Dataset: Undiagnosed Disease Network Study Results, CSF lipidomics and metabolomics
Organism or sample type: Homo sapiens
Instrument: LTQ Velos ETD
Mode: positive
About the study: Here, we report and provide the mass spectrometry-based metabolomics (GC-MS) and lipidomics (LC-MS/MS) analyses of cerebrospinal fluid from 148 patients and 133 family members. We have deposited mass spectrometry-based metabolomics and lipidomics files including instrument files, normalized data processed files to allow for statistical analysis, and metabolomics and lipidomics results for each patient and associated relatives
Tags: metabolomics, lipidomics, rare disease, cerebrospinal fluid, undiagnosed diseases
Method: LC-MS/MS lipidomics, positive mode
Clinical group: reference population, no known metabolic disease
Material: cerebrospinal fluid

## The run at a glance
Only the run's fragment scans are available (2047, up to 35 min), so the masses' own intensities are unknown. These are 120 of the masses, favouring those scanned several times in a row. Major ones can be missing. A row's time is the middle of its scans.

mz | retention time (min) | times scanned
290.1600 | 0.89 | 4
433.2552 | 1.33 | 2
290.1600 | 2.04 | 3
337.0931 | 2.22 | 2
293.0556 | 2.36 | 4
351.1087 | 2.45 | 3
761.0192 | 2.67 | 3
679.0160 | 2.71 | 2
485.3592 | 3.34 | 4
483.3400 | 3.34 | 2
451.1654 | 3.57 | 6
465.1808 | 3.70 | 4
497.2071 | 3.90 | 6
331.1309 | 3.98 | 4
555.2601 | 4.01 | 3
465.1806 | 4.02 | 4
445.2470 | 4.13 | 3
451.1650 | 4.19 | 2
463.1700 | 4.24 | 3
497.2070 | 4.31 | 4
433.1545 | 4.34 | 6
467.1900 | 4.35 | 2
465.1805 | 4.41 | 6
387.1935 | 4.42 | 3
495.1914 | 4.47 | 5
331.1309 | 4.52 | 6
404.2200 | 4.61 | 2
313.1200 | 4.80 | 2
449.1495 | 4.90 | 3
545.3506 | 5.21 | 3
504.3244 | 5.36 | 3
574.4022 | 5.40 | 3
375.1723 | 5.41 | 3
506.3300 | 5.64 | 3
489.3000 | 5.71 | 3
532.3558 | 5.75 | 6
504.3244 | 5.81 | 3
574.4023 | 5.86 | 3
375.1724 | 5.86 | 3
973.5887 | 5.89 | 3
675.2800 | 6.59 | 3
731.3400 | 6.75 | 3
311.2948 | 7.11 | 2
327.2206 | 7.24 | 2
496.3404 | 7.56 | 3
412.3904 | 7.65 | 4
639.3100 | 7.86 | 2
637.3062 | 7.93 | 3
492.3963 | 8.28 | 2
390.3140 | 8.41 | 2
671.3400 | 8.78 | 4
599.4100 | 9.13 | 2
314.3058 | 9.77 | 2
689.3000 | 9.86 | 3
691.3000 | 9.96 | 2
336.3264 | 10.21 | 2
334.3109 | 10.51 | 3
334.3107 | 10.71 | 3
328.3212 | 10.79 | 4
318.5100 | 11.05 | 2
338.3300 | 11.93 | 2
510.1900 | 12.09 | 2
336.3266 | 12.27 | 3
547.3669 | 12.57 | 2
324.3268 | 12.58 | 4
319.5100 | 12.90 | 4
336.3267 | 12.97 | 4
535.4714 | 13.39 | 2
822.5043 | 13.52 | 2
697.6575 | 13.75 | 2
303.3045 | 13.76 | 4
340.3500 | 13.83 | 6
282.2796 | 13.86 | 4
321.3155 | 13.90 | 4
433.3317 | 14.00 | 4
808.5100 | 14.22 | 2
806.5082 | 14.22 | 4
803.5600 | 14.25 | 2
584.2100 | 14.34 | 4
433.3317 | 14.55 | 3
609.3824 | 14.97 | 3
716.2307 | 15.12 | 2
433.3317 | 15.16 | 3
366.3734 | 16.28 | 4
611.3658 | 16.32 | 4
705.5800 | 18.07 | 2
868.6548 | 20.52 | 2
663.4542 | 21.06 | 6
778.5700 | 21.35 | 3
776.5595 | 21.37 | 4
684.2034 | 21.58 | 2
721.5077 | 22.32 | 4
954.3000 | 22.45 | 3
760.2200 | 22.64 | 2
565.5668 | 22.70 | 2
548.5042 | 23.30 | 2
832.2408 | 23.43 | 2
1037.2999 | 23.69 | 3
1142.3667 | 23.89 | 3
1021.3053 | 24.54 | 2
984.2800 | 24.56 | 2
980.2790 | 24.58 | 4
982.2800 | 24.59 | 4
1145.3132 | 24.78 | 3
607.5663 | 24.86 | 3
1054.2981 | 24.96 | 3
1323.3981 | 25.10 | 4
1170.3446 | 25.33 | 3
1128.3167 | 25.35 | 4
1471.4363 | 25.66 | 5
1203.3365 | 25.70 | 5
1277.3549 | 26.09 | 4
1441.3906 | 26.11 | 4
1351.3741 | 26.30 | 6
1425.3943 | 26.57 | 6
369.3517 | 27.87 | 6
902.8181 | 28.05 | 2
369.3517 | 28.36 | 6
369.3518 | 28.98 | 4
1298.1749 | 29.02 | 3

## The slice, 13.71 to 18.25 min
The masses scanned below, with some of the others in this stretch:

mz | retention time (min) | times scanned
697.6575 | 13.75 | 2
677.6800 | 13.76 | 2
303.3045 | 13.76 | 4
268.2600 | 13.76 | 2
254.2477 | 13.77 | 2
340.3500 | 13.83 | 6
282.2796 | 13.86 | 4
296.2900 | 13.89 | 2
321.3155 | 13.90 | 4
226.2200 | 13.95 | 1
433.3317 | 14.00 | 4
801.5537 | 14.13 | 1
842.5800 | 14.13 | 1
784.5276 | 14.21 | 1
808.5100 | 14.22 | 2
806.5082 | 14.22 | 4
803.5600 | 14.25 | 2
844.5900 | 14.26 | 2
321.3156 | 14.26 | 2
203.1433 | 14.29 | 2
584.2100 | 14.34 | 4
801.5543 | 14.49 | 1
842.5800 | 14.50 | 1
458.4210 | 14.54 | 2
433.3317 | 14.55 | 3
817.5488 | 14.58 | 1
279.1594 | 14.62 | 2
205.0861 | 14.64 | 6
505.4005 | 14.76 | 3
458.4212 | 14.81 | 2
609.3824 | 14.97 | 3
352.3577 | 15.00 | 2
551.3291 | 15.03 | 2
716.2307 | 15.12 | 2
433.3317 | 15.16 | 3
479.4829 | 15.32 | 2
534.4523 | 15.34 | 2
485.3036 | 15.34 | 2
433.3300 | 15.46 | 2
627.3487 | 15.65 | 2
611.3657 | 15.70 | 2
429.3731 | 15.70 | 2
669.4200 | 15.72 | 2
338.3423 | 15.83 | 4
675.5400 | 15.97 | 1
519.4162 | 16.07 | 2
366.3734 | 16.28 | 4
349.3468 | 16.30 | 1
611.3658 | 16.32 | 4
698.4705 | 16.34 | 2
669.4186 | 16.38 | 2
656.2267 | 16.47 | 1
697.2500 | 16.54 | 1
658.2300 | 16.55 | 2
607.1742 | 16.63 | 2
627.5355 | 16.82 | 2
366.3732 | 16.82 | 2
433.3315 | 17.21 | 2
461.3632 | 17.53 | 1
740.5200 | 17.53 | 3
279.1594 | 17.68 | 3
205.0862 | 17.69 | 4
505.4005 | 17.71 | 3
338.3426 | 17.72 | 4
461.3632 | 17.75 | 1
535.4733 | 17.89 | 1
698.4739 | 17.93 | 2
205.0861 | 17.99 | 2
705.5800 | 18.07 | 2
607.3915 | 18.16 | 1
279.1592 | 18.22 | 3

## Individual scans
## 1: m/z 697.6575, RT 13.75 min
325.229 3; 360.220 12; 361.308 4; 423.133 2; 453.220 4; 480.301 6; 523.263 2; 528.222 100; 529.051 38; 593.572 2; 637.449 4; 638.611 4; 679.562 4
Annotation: Ion formula C44H86N2NaO2+; adduct and structure open. Another ion of the same compound would help confirm this. Much of the strong signal is not assigned to this ion.

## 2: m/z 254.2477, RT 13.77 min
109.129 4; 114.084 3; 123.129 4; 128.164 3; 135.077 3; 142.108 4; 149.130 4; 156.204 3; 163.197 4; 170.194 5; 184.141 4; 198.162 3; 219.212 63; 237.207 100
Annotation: Ion formula C16H32NO+; adduct and structure open. A better scan would help confirm this.

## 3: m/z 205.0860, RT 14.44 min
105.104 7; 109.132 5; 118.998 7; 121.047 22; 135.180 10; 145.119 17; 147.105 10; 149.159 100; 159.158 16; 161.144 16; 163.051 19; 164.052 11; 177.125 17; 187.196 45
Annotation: Tentative composition C12H13O3+. A better scan would help confirm this. Much of the strong signal is not assigned to this ion.

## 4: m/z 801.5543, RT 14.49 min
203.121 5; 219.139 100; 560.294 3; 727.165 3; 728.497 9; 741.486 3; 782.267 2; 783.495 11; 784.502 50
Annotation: [M+NH4]+ of C48H69N3O6; best candidate, uncertain: Irganox 3114, CC(C)(C)c1cc(Cn2c(=O)n(Cc3cc(C(C)(C)C)c(O)c(C(C)(C)C)c3)c(=O)n(Cc3cc(C(C)(C)C)c(O)c(C(C)(C)C)c3)c2=O)cc(C(C)(C)C)c1O. A better scan would help confirm this. Confidence 0.56.
Fragment ions: m/z 219.139 C14H19O2+
Structure candidates for C48H69N3O6 [M+NH4]+, most likely first: 0.56 Irganox 3114, CC(C)(C)c1cc(Cn2c(=O)n(Cc3cc(C(C)(C)C)c(O)c(C(C)(C)C)c3)c(=O)n(Cc3cc(C(C)(C)C)c(O)c(C(C)(C)C)c3)c2=O)cc(C(C)(C)C)c1O; 0.44 not listed

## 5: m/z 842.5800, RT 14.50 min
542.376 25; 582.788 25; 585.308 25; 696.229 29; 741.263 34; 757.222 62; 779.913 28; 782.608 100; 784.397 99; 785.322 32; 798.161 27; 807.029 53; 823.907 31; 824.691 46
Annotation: Tentative composition C50H76N5O6+. Another ion of the same compound would help confirm this.

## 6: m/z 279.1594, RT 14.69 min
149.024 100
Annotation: Ion C16H23O4+, likely [M+H]+ of C16H22O4; structure open. Confidence 0.90.
Fragment ions: m/z 149.024 C8H5O3+

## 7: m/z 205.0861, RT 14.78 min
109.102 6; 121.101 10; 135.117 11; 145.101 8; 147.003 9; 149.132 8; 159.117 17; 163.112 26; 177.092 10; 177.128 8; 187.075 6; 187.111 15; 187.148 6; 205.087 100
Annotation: Tentative composition C12H13O3+. A better scan would help confirm this.

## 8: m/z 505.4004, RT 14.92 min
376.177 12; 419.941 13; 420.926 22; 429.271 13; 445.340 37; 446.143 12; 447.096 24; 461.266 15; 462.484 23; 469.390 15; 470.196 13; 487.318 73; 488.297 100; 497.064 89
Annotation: Tentative composition C30H53N2O4+. A better scan would help confirm this. Much of the strong signal is not assigned to this ion.

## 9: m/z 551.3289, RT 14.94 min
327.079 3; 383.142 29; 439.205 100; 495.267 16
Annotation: [M+H]+ of C34H47O4P; best candidate, uncertain: bis(2,4-ditert-butylphenyl) phenyl phosphate, CC(C)(C)c1ccc(OP(=O)(Oc2ccccc2)Oc2ccc(C(C)(C)C)cc2C(C)(C)C)c(C(C)(C)C)c1. Confidence 0.55.
Fragment ions: m/z 383.142 C22H24O4P+; m/z 439.205 C26H32O4P+; m/z 495.267 C30H40O4P+ (loss of C4H8)
Structure candidates for C34H47O4P [M+H]+, most likely first: 0.55 bis(2,4-ditert-butylphenyl) phenyl phosphate, CC(C)(C)c1ccc(OP(=O)(Oc2ccccc2)Oc2ccc(C(C)(C)C)cc2C(C)(C)C)c(C(C)(C)C)c1; 0.45 not listed

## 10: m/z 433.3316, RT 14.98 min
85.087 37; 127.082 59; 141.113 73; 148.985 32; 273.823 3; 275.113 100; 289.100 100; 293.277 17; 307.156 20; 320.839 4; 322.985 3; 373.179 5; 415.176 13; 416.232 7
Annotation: Tentative composition C27H45O4+. A better scan would help confirm this. Much of the strong signal is not assigned to this ion.

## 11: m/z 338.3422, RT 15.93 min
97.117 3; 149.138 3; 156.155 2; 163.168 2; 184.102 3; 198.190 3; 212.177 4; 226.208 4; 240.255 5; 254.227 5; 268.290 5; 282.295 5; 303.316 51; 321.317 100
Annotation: Tentative composition C22H44NO+. Confidence 0.86.
Fragment ions: m/z 321.317 C22H41O+ (loss of NH3)

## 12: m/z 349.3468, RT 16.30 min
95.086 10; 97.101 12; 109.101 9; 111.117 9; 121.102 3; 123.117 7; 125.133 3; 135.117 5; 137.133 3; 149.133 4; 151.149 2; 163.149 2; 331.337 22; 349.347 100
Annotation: Ion formula C24H45O+; adduct and structure open. Confidence 1.00.
Fragment ions: m/z 95.086 C7H11+; m/z 97.101 C7H13+; m/z 109.101 C8H13+; m/z 111.117 C8H15+; m/z 121.102 C9H13+; m/z 123.117 C9H15+; m/z 125.133 C9H17+; m/z 135.117 C10H15+; m/z 137.133 C10H17+; m/z 149.133 C11H17+; m/z 151.149 C11H19+; m/z 163.149 C12H19+; m/z 331.337 C24H43+ (loss of H2O); m/z 349.347 precursor

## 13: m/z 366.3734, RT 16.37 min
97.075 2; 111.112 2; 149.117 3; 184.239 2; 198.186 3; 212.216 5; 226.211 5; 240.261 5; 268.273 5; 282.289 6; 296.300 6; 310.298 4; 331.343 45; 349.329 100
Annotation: Ion formula C24H48NO+; adduct and structure open. A better scan would help confirm this. Much of the strong signal is not assigned to this ion.

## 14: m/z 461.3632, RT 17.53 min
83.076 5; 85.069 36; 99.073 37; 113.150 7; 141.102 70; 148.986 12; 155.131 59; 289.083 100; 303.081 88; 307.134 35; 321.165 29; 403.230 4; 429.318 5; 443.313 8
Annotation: Ion formula C29H49O4+; adduct and structure open. A better scan would help confirm this. Much of the strong signal is not assigned to this ion.

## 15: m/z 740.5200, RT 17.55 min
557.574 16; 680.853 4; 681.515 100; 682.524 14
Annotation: Tentative composition C39H76NNaO8P+.

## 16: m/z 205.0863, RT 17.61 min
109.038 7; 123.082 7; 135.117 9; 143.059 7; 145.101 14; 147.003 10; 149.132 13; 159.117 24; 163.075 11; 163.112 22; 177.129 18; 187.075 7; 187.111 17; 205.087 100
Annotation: Tentative composition C12H13O3+. A better scan would help confirm this.

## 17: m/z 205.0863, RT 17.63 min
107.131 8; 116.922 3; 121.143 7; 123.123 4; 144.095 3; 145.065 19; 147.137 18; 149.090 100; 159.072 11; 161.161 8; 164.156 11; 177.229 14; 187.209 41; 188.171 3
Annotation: Tentative composition C12H13O3+. A better scan would help confirm this. Much of the strong signal is not assigned to this ion.

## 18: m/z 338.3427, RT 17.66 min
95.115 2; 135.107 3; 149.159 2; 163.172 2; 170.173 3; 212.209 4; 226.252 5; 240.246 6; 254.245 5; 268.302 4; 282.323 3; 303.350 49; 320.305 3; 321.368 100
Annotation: Ion formula C22H44NO+; adduct and structure open. A better scan would help confirm this. Much of the strong signal is not assigned to this ion.

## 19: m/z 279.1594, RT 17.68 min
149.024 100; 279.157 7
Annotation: Ion C16H23O4+, likely [M+H]+ of C16H22O4; structure open. Confidence 0.79.
Fragment ions: m/z 149.024 C8H5O3+; m/z 279.157 precursor

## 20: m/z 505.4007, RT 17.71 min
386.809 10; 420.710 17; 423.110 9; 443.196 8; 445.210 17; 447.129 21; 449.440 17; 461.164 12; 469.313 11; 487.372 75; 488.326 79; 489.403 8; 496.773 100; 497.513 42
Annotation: Tentative composition C30H53N2O4+. A better scan would help confirm this. Much of the strong signal is not assigned to this ion.

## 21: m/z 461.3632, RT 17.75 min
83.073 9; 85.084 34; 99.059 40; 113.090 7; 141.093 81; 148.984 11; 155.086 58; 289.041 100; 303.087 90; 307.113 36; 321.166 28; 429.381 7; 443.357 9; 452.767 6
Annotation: Ion formula C29H49O4+; adduct and structure open. A better scan would help confirm this. Much of the strong signal is not assigned to this ion.

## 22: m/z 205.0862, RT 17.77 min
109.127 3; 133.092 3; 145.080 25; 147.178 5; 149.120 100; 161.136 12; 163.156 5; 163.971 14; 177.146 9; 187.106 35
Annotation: Tentative composition C12H13O3+. A better scan would help confirm this. Much of the strong signal is not assigned to this ion.

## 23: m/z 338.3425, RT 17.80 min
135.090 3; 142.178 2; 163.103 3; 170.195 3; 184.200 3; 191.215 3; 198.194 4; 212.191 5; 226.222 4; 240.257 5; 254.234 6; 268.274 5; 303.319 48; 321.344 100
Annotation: Ion formula C22H44NO+; adduct and structure open. A better scan would help confirm this. Much of the strong signal is not assigned to this ion.

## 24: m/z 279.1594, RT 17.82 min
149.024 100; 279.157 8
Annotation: Ion C16H23O4+, likely [M+H]+ of C16H22O4; structure open. Confidence 0.78.
Fragment ions: m/z 149.024 C8H5O3+; m/z 279.157 precursor

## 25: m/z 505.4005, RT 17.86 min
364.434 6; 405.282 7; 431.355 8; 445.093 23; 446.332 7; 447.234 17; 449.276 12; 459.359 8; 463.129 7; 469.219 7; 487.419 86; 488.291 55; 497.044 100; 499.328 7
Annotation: Tentative composition C30H53N2O4+. A better scan would help confirm this. Much of the strong signal is not assigned to this ion.

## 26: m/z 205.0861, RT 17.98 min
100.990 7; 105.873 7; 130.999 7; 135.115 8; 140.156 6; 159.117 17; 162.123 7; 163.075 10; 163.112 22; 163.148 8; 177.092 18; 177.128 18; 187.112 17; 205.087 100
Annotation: Tentative composition C12H13O3+. A better scan would help confirm this.

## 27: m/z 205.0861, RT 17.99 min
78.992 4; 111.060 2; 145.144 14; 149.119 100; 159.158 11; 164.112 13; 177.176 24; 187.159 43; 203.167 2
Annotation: Tentative composition C12H13O3+. A better scan would help confirm this. Much of the strong signal is not assigned to this ion.

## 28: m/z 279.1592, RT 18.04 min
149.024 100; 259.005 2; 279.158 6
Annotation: Ion C16H23O4+, likely [M+H]+ of C16H22O4; structure open. Confidence 0.78.
Fragment ions: m/z 149.024 C8H5O3+; m/z 279.158 precursor
Structure candidates for C16H22O4 [M+H]+, most likely first: 0.35 Dibutyl phthalate, CCCCOC(=O)c1ccccc1C(=O)OCCCC; 0.07 Diisobutyl phthalate, CC(C)COC(=O)c1ccccc1C(=O)OCC(C)C; 0.06 Octyl hydrogen phthalate, CCCCCCCCOC(=O)c1ccccc1C(=O)O; 0.52 not listed

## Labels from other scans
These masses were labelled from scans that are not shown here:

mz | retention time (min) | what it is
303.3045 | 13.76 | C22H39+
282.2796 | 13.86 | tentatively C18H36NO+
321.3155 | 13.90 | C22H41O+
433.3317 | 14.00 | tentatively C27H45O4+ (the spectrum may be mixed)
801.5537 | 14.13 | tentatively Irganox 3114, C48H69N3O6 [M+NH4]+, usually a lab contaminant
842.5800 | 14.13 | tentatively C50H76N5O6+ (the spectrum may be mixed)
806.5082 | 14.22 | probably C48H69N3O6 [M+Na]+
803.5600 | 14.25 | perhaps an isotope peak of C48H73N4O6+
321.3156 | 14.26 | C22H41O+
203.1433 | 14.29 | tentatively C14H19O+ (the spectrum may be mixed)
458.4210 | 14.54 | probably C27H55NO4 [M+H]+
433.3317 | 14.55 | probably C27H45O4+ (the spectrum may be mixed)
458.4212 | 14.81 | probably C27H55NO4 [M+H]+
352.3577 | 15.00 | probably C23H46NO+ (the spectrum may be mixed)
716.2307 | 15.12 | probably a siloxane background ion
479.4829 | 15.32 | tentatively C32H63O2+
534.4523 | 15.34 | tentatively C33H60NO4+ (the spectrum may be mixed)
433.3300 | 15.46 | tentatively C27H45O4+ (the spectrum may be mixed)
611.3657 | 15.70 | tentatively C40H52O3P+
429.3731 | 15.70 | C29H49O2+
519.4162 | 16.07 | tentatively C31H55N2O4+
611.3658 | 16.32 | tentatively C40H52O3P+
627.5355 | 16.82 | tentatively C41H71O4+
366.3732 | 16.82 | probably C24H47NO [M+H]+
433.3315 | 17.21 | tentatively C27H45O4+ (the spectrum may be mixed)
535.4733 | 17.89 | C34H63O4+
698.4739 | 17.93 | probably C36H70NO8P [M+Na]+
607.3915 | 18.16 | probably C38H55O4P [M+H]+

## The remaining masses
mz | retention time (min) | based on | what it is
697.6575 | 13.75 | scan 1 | probably C44H86N2NaO2+ (the spectrum may be mixed)
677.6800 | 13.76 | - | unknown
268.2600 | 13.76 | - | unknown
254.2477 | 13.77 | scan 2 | probably C16H32NO+
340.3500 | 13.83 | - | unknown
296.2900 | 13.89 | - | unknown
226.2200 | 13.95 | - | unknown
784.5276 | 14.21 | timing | probably [M+H]+ of the molecule that gives 806.5082 (C48H69N3O6)
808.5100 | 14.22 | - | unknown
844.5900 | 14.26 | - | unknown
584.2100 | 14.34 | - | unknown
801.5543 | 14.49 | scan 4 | tentatively Irganox 3114, C48H69N3O6 [M+NH4]+, usually a lab contaminant
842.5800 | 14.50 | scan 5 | tentatively C50H76N5O6+
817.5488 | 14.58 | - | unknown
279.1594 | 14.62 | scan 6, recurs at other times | probably C16H22O4 [M+H]+ (perhaps background, or a peak's tail)
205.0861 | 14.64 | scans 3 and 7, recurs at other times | tentatively C12H13O3+ (the spectrum may be mixed) (perhaps background, or a peak's tail)
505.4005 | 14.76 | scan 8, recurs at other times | tentatively C30H53N2O4+ (the spectrum may be mixed) (perhaps background, or a peak's tail)
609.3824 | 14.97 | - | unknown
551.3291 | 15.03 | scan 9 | tentatively bis(2,4-ditert-butylphenyl) phenyl phosphate, C34H47O4P [M+H]+, usually a lab contaminant
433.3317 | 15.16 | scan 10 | tentatively C27H45O4+ (the spectrum may be mixed)
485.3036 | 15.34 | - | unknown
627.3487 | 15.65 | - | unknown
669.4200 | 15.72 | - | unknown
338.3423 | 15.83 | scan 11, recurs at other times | tentatively C22H44NO+ (perhaps background, or a peak's tail)
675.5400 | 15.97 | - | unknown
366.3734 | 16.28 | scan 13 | probably C24H48NO+ (the spectrum may be mixed)
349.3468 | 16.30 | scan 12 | C24H45O+
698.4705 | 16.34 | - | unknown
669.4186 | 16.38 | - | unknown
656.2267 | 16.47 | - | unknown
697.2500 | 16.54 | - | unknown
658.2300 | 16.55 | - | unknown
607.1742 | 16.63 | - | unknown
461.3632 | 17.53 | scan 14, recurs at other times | probably C29H49O4+ (the spectrum may be mixed) (perhaps background, or a peak's tail)
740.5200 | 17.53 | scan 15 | tentatively C39H76NNaO8P+
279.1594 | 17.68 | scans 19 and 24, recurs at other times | probably C16H22O4 [M+H]+ (perhaps background, or a peak's tail)
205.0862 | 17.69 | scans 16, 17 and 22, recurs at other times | tentatively C12H13O3+ (perhaps background, or a peak's tail)
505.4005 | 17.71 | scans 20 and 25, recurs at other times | tentatively C30H53N2O4+ (the spectrum may be mixed) (perhaps background, or a peak's tail)
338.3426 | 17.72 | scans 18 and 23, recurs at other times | probably C22H44NO+ (the spectrum may be mixed) (perhaps background, or a peak's tail)
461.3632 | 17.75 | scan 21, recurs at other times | probably C29H49O4+ (the spectrum may be mixed) (perhaps background, or a peak's tail)
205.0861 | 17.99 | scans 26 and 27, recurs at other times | tentatively C12H13O3+ (perhaps background, or a peak's tail)
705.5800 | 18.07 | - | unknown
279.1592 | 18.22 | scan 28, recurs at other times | probably C16H22O4 [M+H]+ (perhaps background, or a peak's tail)

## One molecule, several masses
- At 14.22 min, 2 masses probably come from one molecule, C48H69N3O6: 806.5082 [M+Na]+ and 784.5276 [M+H]+.